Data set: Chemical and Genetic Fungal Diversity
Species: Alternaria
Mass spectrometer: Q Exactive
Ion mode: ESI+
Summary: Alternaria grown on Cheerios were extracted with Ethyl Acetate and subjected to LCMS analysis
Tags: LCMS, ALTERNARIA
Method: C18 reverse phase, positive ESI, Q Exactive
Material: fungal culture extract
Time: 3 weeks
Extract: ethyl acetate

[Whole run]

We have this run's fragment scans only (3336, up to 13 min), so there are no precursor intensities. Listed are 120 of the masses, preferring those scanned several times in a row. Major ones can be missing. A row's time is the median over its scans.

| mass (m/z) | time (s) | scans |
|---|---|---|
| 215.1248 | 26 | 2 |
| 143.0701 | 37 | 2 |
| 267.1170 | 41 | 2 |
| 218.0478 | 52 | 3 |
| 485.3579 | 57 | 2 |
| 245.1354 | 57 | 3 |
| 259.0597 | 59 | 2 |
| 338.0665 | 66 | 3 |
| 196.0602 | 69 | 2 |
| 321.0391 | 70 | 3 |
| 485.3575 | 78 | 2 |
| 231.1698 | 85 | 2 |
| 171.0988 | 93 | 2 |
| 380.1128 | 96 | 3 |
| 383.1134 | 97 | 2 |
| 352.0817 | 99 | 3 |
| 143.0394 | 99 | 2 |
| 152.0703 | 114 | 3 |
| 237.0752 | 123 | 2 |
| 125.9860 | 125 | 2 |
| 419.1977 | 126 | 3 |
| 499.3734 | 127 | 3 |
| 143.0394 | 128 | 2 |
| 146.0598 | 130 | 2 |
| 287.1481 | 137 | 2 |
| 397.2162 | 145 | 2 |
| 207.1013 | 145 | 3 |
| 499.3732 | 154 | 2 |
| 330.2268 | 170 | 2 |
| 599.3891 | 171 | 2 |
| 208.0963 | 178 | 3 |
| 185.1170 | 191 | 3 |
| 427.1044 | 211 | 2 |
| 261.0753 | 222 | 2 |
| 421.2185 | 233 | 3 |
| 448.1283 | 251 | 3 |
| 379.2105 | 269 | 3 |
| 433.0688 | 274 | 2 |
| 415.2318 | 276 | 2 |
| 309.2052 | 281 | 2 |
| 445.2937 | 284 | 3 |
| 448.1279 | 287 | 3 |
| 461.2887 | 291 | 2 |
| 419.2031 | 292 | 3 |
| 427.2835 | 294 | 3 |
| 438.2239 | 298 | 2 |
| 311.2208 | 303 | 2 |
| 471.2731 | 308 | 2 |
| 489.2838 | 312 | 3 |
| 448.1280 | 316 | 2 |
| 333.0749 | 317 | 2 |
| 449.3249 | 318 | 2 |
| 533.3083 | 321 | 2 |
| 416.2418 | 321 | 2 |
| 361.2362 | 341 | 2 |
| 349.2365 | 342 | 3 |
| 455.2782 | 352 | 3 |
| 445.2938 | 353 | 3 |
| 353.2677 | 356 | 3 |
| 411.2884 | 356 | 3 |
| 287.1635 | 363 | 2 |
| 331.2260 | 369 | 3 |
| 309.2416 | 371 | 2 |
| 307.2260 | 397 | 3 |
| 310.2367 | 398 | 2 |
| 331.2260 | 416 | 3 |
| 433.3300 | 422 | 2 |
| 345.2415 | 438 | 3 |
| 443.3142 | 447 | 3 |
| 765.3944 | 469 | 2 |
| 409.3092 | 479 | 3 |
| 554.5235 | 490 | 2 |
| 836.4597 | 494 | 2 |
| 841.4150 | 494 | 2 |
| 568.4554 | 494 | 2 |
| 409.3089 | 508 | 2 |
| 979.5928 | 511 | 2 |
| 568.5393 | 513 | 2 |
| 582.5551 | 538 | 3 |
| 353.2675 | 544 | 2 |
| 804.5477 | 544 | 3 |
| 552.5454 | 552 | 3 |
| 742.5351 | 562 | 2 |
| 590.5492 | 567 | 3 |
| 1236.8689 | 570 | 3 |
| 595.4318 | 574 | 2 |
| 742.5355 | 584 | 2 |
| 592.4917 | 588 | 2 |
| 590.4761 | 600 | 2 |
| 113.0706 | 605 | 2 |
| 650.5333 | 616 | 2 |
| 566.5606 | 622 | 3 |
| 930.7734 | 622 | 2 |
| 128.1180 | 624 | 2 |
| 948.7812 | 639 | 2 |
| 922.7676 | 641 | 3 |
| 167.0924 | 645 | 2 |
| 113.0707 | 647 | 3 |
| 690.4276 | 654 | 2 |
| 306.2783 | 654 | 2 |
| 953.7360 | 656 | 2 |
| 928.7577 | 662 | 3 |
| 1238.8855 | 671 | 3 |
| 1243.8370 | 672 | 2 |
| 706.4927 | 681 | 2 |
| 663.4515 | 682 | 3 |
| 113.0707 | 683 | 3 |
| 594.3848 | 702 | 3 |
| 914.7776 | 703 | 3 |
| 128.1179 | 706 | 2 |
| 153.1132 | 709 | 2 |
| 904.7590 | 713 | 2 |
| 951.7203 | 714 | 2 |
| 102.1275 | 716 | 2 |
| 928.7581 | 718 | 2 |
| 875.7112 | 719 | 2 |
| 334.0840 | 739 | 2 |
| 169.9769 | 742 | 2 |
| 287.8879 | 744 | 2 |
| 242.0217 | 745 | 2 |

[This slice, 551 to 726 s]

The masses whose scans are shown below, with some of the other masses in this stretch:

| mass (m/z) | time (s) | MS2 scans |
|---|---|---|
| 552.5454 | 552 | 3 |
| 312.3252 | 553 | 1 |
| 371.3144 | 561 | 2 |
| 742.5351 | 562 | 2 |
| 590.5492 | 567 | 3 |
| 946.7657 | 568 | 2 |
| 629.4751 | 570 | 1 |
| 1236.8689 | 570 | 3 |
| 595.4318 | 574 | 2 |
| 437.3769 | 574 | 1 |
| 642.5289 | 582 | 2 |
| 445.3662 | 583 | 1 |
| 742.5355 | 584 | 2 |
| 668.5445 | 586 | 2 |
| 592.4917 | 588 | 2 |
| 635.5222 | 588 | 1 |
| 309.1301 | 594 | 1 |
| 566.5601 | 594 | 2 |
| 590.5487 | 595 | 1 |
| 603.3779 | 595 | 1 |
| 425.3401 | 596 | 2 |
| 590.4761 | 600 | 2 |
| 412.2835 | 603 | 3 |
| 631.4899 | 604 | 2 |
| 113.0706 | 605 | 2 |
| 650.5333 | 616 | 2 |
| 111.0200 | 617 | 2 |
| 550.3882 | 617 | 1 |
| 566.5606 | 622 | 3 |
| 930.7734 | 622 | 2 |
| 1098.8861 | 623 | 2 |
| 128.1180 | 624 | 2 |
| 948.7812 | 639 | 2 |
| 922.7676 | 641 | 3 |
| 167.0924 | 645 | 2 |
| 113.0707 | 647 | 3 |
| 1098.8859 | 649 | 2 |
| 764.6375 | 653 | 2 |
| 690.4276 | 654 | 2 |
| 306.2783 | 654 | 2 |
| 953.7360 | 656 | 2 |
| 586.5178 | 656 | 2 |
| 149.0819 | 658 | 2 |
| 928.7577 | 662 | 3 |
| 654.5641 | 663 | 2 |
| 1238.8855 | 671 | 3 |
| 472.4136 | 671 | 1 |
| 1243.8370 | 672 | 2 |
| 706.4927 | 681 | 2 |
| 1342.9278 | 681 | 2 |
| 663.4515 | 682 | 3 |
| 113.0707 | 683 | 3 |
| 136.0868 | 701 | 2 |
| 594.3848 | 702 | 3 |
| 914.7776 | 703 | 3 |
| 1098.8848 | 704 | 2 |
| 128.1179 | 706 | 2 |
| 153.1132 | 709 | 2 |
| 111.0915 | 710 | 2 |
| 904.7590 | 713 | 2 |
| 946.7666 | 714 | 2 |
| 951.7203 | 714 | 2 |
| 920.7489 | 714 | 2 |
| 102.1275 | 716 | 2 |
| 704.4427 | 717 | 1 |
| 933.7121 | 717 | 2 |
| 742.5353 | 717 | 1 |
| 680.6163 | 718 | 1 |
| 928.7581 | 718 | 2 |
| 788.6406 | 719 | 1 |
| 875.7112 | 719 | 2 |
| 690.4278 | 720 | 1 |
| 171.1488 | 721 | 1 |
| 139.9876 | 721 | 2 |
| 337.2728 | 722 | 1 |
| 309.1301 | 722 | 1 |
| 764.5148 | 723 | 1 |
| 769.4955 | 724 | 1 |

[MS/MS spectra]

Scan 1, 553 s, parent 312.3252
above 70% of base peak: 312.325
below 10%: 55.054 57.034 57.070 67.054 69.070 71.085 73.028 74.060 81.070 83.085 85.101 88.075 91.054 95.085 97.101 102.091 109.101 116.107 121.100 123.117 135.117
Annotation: Ion formula C20H42NO+; adduct and structure open. Likely class: Fatty Acyls.
Annotated peaks: 55.054 C4H7+; 57.034 C3H5O+; 57.070 C4H9+; 67.054 C5H7+; 69.070 C5H9+; 71.085 C5H11+; 74.060 C3H8NO+; 81.070 C6H9+; 83.085 C6H11+; 85.101 C6H13+; 88.075 C4H10NO+; 95.085 C7H11+; 97.101 C7H13+; 102.091 C5H12NO+; 109.101 C8H13+; 116.107 C6H14NO+; 123.117 C9H15+; 135.117 C10H15+; 312.325 C20H42NO+ precursor

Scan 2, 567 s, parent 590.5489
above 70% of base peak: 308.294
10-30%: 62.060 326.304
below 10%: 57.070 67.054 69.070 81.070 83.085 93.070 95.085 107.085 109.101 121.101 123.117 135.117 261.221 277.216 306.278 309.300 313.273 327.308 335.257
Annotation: Ion C38H72NO3+, likely [M+H]+ of C38H71NO3; structure open.
Annotated peaks: 62.060 C2H8NO+; 67.054 C5H7+; 81.070 C6H9+; 95.085 C7H11+; 109.101 C8H13+; 306.278 C20H36NO+; 308.294 C20H38NO+; 313.273 C19H37O3+; 326.304 C20H40NO2+
Ranked candidates for C38H71NO3 [M+H]+: 48% 2-[(9Z)-octadecenoylamino]ethyl (9Z)-octadecenoate, CCCCCCCCC=CCCCCCCCC(=O)NCCOC(=O)CCCCCCCC=CCCCCCCCC; 17% N-(2-hydroxyethyl)-N-[(Z)-octadec-9-enoyl]octadec-9-enamide, CCCCCCCCC=CCCCCCCCC(=O)N(CCO)C(=O)CCCCCCCC=CCCCCCCCC; 35% something else

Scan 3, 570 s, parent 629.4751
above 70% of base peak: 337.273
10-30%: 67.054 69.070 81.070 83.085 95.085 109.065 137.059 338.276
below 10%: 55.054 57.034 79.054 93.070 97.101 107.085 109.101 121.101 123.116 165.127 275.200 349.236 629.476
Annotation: Level 4: C39H64O6 | [M+H]+.
Annotated peaks: 55.054 C4H7+; 57.034 C3H5O+; 67.054 C5H7+; 69.070 C5H9+; 79.054 C6H7+; 81.070 C6H9+; 83.085 C6H11+; 93.070 C7H9+; 95.085 C7H11+; 97.101 C7H13+; 107.085 C8H11+; 109.065 C7H9O+; 109.101 C8H13+; 123.116 C9H15+; 137.059 C8H9O2+; 165.127 C11H17O+; 275.200 C18H27O2+; 337.273 C21H37O3+; 349.236 C21H33O4+; 629.476 C39H65O6+ precursor

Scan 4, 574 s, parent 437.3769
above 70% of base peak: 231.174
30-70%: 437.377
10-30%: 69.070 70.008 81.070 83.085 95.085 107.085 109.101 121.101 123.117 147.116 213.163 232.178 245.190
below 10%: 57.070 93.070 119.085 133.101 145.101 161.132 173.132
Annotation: Ion formula C31H49O+; adduct and structure open.
Annotated peaks: 57.070 C4H9+; 69.070 C5H9+; 81.070 C6H9+; 83.085 C6H11+; 93.070 C7H9+; 95.085 C7H11+; 107.085 C8H11+; 109.101 C8H13+; 119.085 C9H11+; 123.117 C9H15+; 133.101 C10H13+; 145.101 C11H13+; 147.116 C11H15+; 161.132 C12H17+; 173.132 C13H17+; 213.163 C16H21+; 231.174 C16H23O+; 245.190 C17H25O+; 437.377 C31H49O+ precursor

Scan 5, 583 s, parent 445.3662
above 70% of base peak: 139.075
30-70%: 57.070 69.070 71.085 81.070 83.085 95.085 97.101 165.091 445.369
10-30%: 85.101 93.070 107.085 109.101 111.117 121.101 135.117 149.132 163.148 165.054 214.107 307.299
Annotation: Ion formula C29H49O3+; adduct and structure open.
Annotated peaks: 57.070 C4H9+; 69.070 C5H9+; 71.085 C5H11+; 81.070 C6H9+; 83.085 C6H11+; 85.101 C6H13+; 93.070 C7H9+; 95.085 C7H11+; 97.101 C7H13+; 107.085 C8H11+; 109.101 C8H13+; 111.117 C8H15+; 135.117 C10H15+; 139.075 C8H11O2+; 149.132 C11H17+; 163.148 C12H19+; 165.054 C9H9O3+; 165.091 C10H13O2+; 307.299 C21H39O+; 445.369 C29H49O3+ precursor
Ranked candidates for C29H48O3 [M+H]+: 6% CC(=CC(=O)c1c(C)c(O)c(C)c(C)c1O)CCCC(C)CCCC(C)CCCC(C)C; 3% CC(=CCC1=C(C)C(=O)C2(C)OC2(C)C1=O)CCCC(C)CCCC(C)CCCC(C)C; 3% Cc1c(C)c2c(c(C=O)c1O)CCC(C)(CCCC(C)CCCC(C)CCCC(C)C)O2; 3% Cc1cc2c(c(C)c1O)C(=O)CC(C)(CCCC(C)CCCC(C)CCCCC(C)C)O2 (in silico); 85% something else

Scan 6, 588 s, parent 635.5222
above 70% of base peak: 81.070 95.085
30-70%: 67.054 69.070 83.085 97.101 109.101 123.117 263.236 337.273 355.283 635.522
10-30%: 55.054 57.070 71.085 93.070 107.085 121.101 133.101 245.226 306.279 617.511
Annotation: Ion formula probably C39H71O6+. This ion alone may not settle the call.
Annotated peaks: 55.054 C4H7+; 57.070 C4H9+; 67.054 C5H7+; 69.070 C5H9+; 71.085 C5H11+; 81.070 C6H9+; 83.085 C6H11+; 93.070 C7H9+; 95.085 C7H11+; 97.101 C7H13+; 107.085 C8H11+; 109.101 C8H13+; 123.117 C9H15+; 133.101 C10H13+; 245.226 C18H29+; 263.236 C18H31O+; 337.273 C21H37O3+; 355.283 C21H39O4+; 617.511 C39H69O5+ (loss of H2O); 635.522 C39H71O6+ precursor

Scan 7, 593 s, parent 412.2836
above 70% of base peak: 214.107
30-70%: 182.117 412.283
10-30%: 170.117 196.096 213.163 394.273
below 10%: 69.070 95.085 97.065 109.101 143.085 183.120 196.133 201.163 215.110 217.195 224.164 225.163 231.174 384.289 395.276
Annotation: Ion formula C26H38NO3+; adduct and structure open. Likely class: Prenol lipids.
Annotated peaks: 69.070 C5H9+; 95.085 C7H11+; 97.065 C6H9O+; 109.101 C8H13+; 143.085 C11H11+; 170.117 C9H16NO2+; 182.117 C10H16NO2+; 196.096 C10H14NO3+; 196.133 C11H18NO2+; 201.163 C15H21+; 213.163 C16H21+; 217.195 C16H25+; 224.164 C13H22NO2+; 225.163 C17H21+; 231.174 C16H23O+; 384.289 C25H38NO2+ (loss of CO); 394.273 C26H36NO2+ (loss of H2O); 412.283 C26H38NO3+ precursor

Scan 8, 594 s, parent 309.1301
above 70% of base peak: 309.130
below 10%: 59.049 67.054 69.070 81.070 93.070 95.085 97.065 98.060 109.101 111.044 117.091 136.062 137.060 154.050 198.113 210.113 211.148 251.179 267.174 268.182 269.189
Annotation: Ion C14H22NaO6+, likely [M+Na]+ of C14H22O6; structure open. A better scan would help confirm this.
Annotated peaks: 59.049 C3H7O+; 67.054 C5H7+; 69.070 C5H9+; 81.070 C6H9+; 93.070 C7H9+; 95.085 C7H11+; 97.065 C6H9O+; 109.101 C8H13+; 111.044 C6H7O2+; 117.091 C6H13O2+; 137.060 C8H9O2+; 309.130 C14H22NaO6+ precursor

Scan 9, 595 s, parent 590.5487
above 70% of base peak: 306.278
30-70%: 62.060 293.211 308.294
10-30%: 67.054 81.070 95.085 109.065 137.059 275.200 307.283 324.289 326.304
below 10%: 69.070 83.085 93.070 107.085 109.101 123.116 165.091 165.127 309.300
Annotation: Ion C38H72NO3+, likely [M+H]+ of C38H71NO3; structure open.
Annotated peaks: 62.060 C2H8NO+; 67.054 C5H7+; 69.070 C5H9+; 81.070 C6H9+; 83.085 C6H11+; 93.070 C7H9+; 95.085 C7H11+; 107.085 C8H11+; 109.065 C7H9O+; 109.101 C8H13+; 123.116 C9H15+; 137.059 C8H9O2+; 165.091 C10H13O2+; 165.127 C11H17O+; 275.200 C18H27O2+; 293.211 C18H29O3+; 306.278 C20H36NO+; 308.294 C20H38NO+; 324.289 C20H38NO2+; 326.304 C20H40NO2+

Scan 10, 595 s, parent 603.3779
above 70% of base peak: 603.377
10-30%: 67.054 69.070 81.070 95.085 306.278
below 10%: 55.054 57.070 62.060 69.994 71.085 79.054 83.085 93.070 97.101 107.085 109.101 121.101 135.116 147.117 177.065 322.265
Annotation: Candidate ion formulas, none certain: C37H51N2O5+, score 0.47. Low-mass fragments fit 147.117 C11H15+, 135.116 C10H15+, 109.101 C8H13+, 107.085 C8H11+, 97.101 C7H13+, 95.085 C7H11+, 93.070 C7H9+, 83.085 C6H11+, 81.070 C6H9+, 79.054 C6H7+, 71.085 C5H11+, 69.070 C5H9+, 67.054 C5H7+, 62.060 C2H8NO+, 57.070 C4H9+, 55.054 C4H7+.

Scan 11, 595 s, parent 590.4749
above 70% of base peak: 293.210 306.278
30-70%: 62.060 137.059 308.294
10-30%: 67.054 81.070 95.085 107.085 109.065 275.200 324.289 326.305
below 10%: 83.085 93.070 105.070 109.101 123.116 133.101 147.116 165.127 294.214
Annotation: Candidate ion formulas, none certain: C36H64NO5+, score 0.44. Low-mass fragments fit 165.127 C11H17O+, 147.116 C11H15+, 137.059 C8H9O2+, 133.101 C10H13+, 123.116 C9H15+, 109.101 C8H13+, 109.065 C7H9O+, 107.085 C8H11+, 105.070 C8H9+, 95.085 C7H11+, 93.070 C7H9+, 83.085 C6H11+, 81.070 C6H9+, 67.054 C5H7+, 62.060 C2H8NO+.

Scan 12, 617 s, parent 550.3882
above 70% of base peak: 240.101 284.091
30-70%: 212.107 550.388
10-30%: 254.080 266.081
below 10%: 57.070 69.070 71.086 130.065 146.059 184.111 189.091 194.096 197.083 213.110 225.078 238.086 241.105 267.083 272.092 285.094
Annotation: Ion formula probably C35H52NO4+.
Annotated peaks: 194.096 C14H12N+; 212.107 C14H14NO+; 238.086 C15H12NO2+; 240.101 C15H14NO2+; 254.080 C15H12NO3+; 266.081 C16H12NO3+; 284.091 C16H14NO4+; 550.388 C35H52NO4+ precursor

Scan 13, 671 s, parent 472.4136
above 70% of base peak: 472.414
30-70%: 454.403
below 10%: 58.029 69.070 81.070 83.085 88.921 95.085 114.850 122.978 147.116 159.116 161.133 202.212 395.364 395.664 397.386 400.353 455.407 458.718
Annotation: Ion C31H54NO2+, likely [M+H]+ of C31H53NO2; structure open.
Annotated peaks: 58.029 C2H4NO+; 81.070 C6H9+; 95.085 C7H11+; 454.403 C31H52NO+ (loss of H2O); 472.414 C31H54NO2+ precursor

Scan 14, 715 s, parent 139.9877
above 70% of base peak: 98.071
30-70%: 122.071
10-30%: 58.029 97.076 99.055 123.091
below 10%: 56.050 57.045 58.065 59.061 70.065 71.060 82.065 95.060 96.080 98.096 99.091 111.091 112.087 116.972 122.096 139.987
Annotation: No confident match or formula.

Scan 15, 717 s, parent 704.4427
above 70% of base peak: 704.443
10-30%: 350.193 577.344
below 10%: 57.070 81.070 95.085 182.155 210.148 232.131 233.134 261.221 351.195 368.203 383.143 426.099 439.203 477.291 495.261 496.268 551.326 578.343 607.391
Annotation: Ion C36H63N3NaO9+, likely [M+Na]+ of C36H63N3O9; structure open. Likely class: Peptidomimetics.
Annotated peaks: 57.070 C4H9+; 81.070 C6H9+; 95.085 C7H11+; 210.148 C12H20NO2+; 261.221 C18H29O+; 350.193 C17H29NNaO5+; 368.203 C17H31NNaO6+; 439.203 C19H32N2NaO8+; 577.344 C29H50N2NaO8+; 607.391 C31H56N2NaO8+ (loss of C5H7NO); 704.443 C36H63N3NaO9+ precursor
Ranked candidates for C36H63N3O9 [M+Na]+: 28% Enniatin A, CCC(C)C1C(=O)OC(C(C)C)C(=O)N(C)C(C(C)CC)C(=O)OC(C(C)C)C(=O)N(C)C(C(C)CC)C(=O)OC(C(C)C)C(=O)N1C; 9% Enniatin C, CC(C)CC1C(=O)OC(C(C)C)C(=O)N(C)C(CC(C)C)C(=O)OC(C(C)C)C(=O)N(C)C(CC(C)C)C(=O)OC(C(C)C)C(=O)N1C; 6% CC(C)CC1OC(=O)C(C(C)C)N(C)C(=O)C(CC(C)C)OC(=O)C(C(C)C)N(C)C(=O)C(CC(C)C)OC(=O)C(C(C)C)N(C)C1=O; 3% CCCCC1C(=O)OC(C(C)C)C(=O)N(C)C(C(C)CC)C(=O)OC(C(C)C)C(=O)N(C)C(C(C)CC)C(=O)OC(C(C)C)C(=O)N1C (in silico); 54% something else

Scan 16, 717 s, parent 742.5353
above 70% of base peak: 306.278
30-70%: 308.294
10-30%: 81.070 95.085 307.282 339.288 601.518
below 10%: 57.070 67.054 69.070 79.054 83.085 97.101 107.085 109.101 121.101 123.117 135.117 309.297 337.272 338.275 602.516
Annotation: [M+H]+ of C41H76NO8P; a weak lead is LNAPE 18:1/N-18:2, CCCCCC=CCC=CCCCCCCCC(=O)NCCOP(=O)(O)OCC(O)COC(=O)CCCCCCCC=CCCCCCCCC or something close to it. Likely class: Glycerophospholipids.
Annotated peaks: 67.054 C5H7+; 69.070 C5H9+; 81.070 C6H9+; 83.085 C6H11+; 95.085 C7H11+; 97.101 C7H13+; 109.101 C8H13+; 306.278 C20H36NO+; 308.294 C20H38NO+; 337.272 C21H37O3+; 339.288 C21H39O3+; 601.518 C39H69O4+

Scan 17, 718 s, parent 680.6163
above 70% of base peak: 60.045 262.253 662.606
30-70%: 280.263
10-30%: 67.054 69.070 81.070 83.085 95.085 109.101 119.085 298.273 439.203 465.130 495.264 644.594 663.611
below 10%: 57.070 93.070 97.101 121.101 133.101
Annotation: Ion C42H82NO5+, likely [M+H]+ of C42H81NO5; structure open.
Annotated peaks: 57.070 C4H9+; 60.045 C2H6NO+; 67.054 C5H7+; 69.070 C5H9+; 81.070 C6H9+; 83.085 C6H11+; 93.070 C7H9+; 95.085 C7H11+; 97.101 C7H13+; 109.101 C8H13+; 119.085 C9H11+; 133.101 C10H13+; 262.253 C18H32N+; 280.263 C18H34NO+; 298.273 C18H36NO2+; 644.594 C42H78NO3+ (loss of 2 H2O); 662.606 C42H80NO4+ (loss of H2O)

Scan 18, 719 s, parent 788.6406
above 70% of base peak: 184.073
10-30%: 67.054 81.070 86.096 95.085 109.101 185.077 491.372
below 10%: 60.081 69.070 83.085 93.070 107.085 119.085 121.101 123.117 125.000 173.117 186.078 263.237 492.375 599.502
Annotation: Low-mass fragments fit 173.117 C9H17O3+, 109.101 C8H13+, 95.085 C7H11+, 86.096 C5H12N+, 81.070 C6H9+, 67.054 C5H7+.

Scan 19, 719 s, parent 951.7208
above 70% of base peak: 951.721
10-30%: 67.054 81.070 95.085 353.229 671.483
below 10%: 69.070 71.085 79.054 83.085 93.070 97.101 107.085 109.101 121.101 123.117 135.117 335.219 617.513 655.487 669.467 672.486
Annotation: Ion formula probably C57H100NaO9+.
Annotated peaks: 67.054 C5H7+; 69.070 C5H9+; 71.085 C5H11+; 79.054 C6H7+; 81.070 C6H9+; 83.085 C6H11+; 93.070 C7H9+; 95.085 C7H11+; 97.101 C7H13+; 107.085 C8H11+; 109.101 C8H13+; 123.117 C9H15+; 135.117 C10H15+; 335.219 C18H32NaO4+; 353.229 C18H34NaO5+; 617.513 C39H69O5+; 655.487 C39H68NaO6+; 669.467 C39H66NaO7+; 671.483 C39H68NaO7+; 951.721 C57H100NaO9+ precursor

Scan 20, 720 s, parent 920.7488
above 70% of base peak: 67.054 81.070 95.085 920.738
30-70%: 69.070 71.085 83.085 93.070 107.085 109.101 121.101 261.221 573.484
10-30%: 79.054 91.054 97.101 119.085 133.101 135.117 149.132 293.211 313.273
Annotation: Low-mass fragments fit 149.132 C11H17+, 135.117 C10H15+, 133.101 C10H13+, 119.085 C9H11+, 109.101 C8H13+, 107.085 C8H11+, 97.101 C7H13+, 95.085 C7H11+, 93.070 C7H9+, 91.054 C7H7+, 83.085 C6H11+, 81.070 C6H9+, 79.054 C6H7+, 71.085 C5H11+, 69.070 C5H9+, 67.054 C5H7+. Often a marker: 91.054 (benzyl or tropylium); isomers are possible.

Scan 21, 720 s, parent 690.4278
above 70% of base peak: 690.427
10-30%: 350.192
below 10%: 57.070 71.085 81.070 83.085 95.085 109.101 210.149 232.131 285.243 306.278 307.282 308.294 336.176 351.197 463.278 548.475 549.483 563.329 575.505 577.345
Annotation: [M+Na]+ of C35H61N3O9; a weak lead is CCC(C)C1OC(=O)C(CC(C)C)N(C)C(=O)C(C(C)C)OC(=O)C(C(C)C)N(C)C(=O)C(C(C)C)OC(=O)C(C(C)C)N(C)C1=O or something close to it. Likely class: Peptidomimetics.
Annotated peaks: 57.070 C4H9+; 71.085 C5H11+; 81.070 C6H9+; 83.085 C6H11+; 95.085 C7H11+; 109.101 C8H13+; 210.149 C12H20NO2+; 232.131 C12H19NNaO2+; 306.278 C20H36NO+; 308.294 C20H38NO+; 463.278 C23H40N2NaO6+; 563.329 C28H48N2NaO8+; 690.427 C35H61N3NaO9+ precursor

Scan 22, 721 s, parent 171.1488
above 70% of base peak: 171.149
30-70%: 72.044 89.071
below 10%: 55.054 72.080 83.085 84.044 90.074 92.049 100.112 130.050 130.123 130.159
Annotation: Tentatively 3-Cyclohexyl-1,1-dimethylurea, CN(C)C(=O)NC1CCCCC1 (C9H18N2O, [M+H]+).
Annotated peaks: 72.044 C3H6NO+ (loss of C6H13N); 83.085 C6H11+ (loss of C3H8N2O); 89.071 C3H9N2O+ (loss of C6H10); 100.112 C6H14N+ (loss of C3H5NO); 171.149 C9H19N2O+ precursor
Ranked candidates for C9H18N2O [M+H]+: 52% 3-Cyclohexyl-1,1-dimethylurea, CN(C)C(=O)NC1CCCCC1; 48% something else

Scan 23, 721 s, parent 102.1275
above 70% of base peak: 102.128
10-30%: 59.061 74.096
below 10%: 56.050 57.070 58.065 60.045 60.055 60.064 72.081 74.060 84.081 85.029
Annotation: Tentatively Triethylamine, CCN(CC)CC (C6H15N, [M+H]+). Likely class: Organonitrogen compounds.
Annotated peaks: 57.070 C4H9+ (loss of C2H7N); 58.065 C3H8N+ (loss of C3H8); 72.081 C4H10N+ (loss of C2H6); 74.096 C4H12N+ (loss of C2H4); 102.128 C6H16N+ precursor
Ranked candidates for C6H15N [M+H]+: 61% Triethylamine, CCN(CC)CC; 4% N,N-dimethylbutylamine, CCCCN(C)C; 3% hexylamine, CCCCCCN; 32% something else

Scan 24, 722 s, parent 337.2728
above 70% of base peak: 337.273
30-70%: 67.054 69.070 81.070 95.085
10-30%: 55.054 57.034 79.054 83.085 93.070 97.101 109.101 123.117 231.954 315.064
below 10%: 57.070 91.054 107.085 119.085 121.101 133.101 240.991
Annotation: Tentatively the lipid MG 18:2 (C21H38O4, [M+H-H2O]+).
Annotated peaks: 55.054 C4H7+; 57.034 C3H5O+; 57.070 C4H9+; 67.054 C5H7+; 69.070 C5H9+; 79.054 C6H7+; 81.070 C6H9+; 83.085 C6H11+; 91.054 C7H7+; 93.070 C7H9+; 95.085 C7H11+; 97.101 C7H13+; 107.085 C8H11+; 109.101 C8H13+; 119.085 C9H11+; 123.117 C9H15+; 133.101 C10H13+; 337.273 C21H37O3+ precursor

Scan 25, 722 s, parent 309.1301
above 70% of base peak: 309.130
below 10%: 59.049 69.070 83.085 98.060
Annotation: Ion C14H22NaO6+, likely [M+Na]+ of C14H22O6; structure open. A better scan would help confirm this.
Annotated peaks: 59.049 C3H7O+; 69.070 C5H9+; 83.085 C6H11+; 309.130 C14H22NaO6+ precursor

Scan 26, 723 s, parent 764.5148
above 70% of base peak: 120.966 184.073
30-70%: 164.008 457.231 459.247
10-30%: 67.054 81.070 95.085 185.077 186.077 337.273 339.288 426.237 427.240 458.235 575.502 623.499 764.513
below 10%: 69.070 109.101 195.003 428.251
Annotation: Low-mass fragments fit 109.101 C8H13+, 95.085 C7H11+, 81.070 C6H9+, 69.070 C5H9+, 67.054 C5H7+.

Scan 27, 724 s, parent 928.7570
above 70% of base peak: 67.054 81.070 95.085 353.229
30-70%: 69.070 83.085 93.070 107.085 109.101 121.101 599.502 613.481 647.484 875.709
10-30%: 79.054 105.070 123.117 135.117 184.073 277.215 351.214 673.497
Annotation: Ion formula probably C57H102NO8+.
Annotated peaks: 67.054 C5H7+; 69.070 C5H9+; 79.054 C6H7+; 81.070 C6H9+; 83.085 C6H11+; 93.070 C7H9+; 95.085 C7H11+; 105.070 C8H9+; 107.085 C8H11+; 109.101 C8H13+; 123.117 C9H15+; 135.117 C10H15+; 277.215 C18H29O2+; 599.502 C39H67O4+; 613.481 C39H65O5+; 875.709 C57H95O6+ (loss of 2 H2O + NH3)

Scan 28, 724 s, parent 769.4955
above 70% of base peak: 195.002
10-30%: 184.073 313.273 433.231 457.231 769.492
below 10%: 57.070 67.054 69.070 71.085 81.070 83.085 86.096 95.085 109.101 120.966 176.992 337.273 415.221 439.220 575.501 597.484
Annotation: Ion C40H75NaO10P+, likely [M+Na]+ of C40H75O10P; structure open. Likely class: Glycerophospholipids. A better scan would help confirm this.
Annotated peaks: 57.070 C4H9+; 67.054 C5H7+; 71.085 C5H11+; 81.070 C6H9+; 83.085 C6H11+; 95.085 C7H11+; 109.101 C8H13+; 176.992 C3H7NaO5P+; 195.002 C3H9NaO6P+; 313.273 C19H37O3+; 337.273 C21H37O3+; 433.231 C19H39NaO7P+; 439.220 C21H37NaO6P+; 457.231 C21H39NaO7P+; 769.492 C40H75NaO10P+ precursor

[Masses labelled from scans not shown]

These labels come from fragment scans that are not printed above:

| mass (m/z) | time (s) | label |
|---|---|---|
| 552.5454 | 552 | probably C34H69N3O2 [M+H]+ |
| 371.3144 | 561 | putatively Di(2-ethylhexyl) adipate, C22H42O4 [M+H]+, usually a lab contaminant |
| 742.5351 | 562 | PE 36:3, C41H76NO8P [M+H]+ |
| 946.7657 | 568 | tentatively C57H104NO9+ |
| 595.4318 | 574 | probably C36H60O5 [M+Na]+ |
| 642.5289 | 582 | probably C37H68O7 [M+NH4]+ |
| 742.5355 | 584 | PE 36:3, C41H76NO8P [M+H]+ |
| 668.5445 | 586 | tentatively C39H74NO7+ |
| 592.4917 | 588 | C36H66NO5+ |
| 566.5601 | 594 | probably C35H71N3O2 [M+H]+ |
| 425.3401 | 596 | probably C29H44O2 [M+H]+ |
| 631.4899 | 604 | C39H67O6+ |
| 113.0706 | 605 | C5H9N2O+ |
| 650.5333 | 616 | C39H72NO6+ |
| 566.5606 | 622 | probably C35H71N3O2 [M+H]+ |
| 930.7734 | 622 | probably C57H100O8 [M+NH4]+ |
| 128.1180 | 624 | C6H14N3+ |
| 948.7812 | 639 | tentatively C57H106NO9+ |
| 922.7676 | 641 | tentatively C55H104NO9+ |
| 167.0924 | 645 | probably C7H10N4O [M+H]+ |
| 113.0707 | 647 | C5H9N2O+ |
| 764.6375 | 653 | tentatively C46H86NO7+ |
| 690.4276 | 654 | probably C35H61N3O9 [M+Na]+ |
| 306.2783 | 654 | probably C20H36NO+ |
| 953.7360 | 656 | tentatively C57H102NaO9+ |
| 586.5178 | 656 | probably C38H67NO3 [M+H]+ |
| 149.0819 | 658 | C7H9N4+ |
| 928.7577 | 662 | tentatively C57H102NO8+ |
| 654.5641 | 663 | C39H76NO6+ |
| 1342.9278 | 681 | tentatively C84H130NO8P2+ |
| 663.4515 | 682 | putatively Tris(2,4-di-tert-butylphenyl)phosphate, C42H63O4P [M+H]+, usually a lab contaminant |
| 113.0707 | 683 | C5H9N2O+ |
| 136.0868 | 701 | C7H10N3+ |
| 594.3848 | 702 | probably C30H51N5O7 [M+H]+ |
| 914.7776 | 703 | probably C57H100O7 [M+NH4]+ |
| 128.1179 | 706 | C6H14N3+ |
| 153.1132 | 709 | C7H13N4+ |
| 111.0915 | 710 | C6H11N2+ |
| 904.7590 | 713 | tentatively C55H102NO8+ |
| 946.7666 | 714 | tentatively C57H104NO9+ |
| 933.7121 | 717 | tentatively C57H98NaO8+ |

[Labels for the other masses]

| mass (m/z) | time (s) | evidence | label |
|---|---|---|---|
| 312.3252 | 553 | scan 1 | C20H42NO+ |
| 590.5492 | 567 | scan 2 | probably C38H71NO3 [M+H]+ |
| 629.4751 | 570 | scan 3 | probably C39H64O6 [M+H]+ |
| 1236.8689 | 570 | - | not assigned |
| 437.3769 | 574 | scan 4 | C31H49O+ |
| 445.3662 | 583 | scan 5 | C29H49O3+ |
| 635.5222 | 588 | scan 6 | tentatively C39H71O6+ |
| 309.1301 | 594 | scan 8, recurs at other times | probably C14H22O6 [M+Na]+ (perhaps background, or a peak's tail) |
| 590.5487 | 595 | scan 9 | probably C38H71NO3 [M+H]+ |
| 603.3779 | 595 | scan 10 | not assigned |
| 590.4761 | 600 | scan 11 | not assigned |
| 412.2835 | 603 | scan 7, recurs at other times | C26H38NO3+ (perhaps background, or a peak's tail) |
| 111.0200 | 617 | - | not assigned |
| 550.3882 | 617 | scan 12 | tentatively C35H52NO4+ |
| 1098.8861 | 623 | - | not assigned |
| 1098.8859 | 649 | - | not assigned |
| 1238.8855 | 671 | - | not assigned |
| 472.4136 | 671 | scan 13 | probably C31H53NO2 [M+H]+ |
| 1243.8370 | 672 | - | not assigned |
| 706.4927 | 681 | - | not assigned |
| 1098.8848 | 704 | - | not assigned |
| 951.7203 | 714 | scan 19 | tentatively C57H100NaO9+ |
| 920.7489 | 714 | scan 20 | not assigned |
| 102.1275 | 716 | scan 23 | tentatively Triethylamine, C6H15N [M+H]+, usually a lab contaminant |
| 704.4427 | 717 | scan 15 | probably C36H63N3O9 [M+Na]+ |
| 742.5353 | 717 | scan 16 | tentatively LNAPE 18:1/N-18:2 or an isomer, C41H76NO8P [M+H]+ |
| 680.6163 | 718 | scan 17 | probably C42H81NO5 [M+H]+ |
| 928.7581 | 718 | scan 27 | tentatively C57H102NO8+ |
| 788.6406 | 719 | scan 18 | not assigned |
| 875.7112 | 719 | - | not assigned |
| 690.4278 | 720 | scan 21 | tentatively CCC(C)C1OC(=O)C(CC(C)C)N(C)C(=O)C(C(C)C)OC(=O)C(C(C)C)N(C)C(=O)C(C(C)C)OC(=O)C(C(C)C)N(C)C1=O or an isomer, C35H61N3O9 [M+Na]+ |
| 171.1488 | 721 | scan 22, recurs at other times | tentatively 3-Cyclohexyl-1,1-dimethylurea, C9H18N2O [M+H]+ (perhaps background, or a peak's tail) |
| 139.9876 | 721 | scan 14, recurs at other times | not assigned (perhaps background, or a peak's tail) |
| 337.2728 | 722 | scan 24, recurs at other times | tentatively MG 18:2, C21H38O4 [M+H-H2O]+ (perhaps background, or a peak's tail) |
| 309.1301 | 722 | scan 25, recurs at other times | probably C14H22O6 [M+Na]+ (perhaps background, or a peak's tail) |
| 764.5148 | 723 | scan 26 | not assigned |
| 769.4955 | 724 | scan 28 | probably C40H75O10P [M+Na]+ |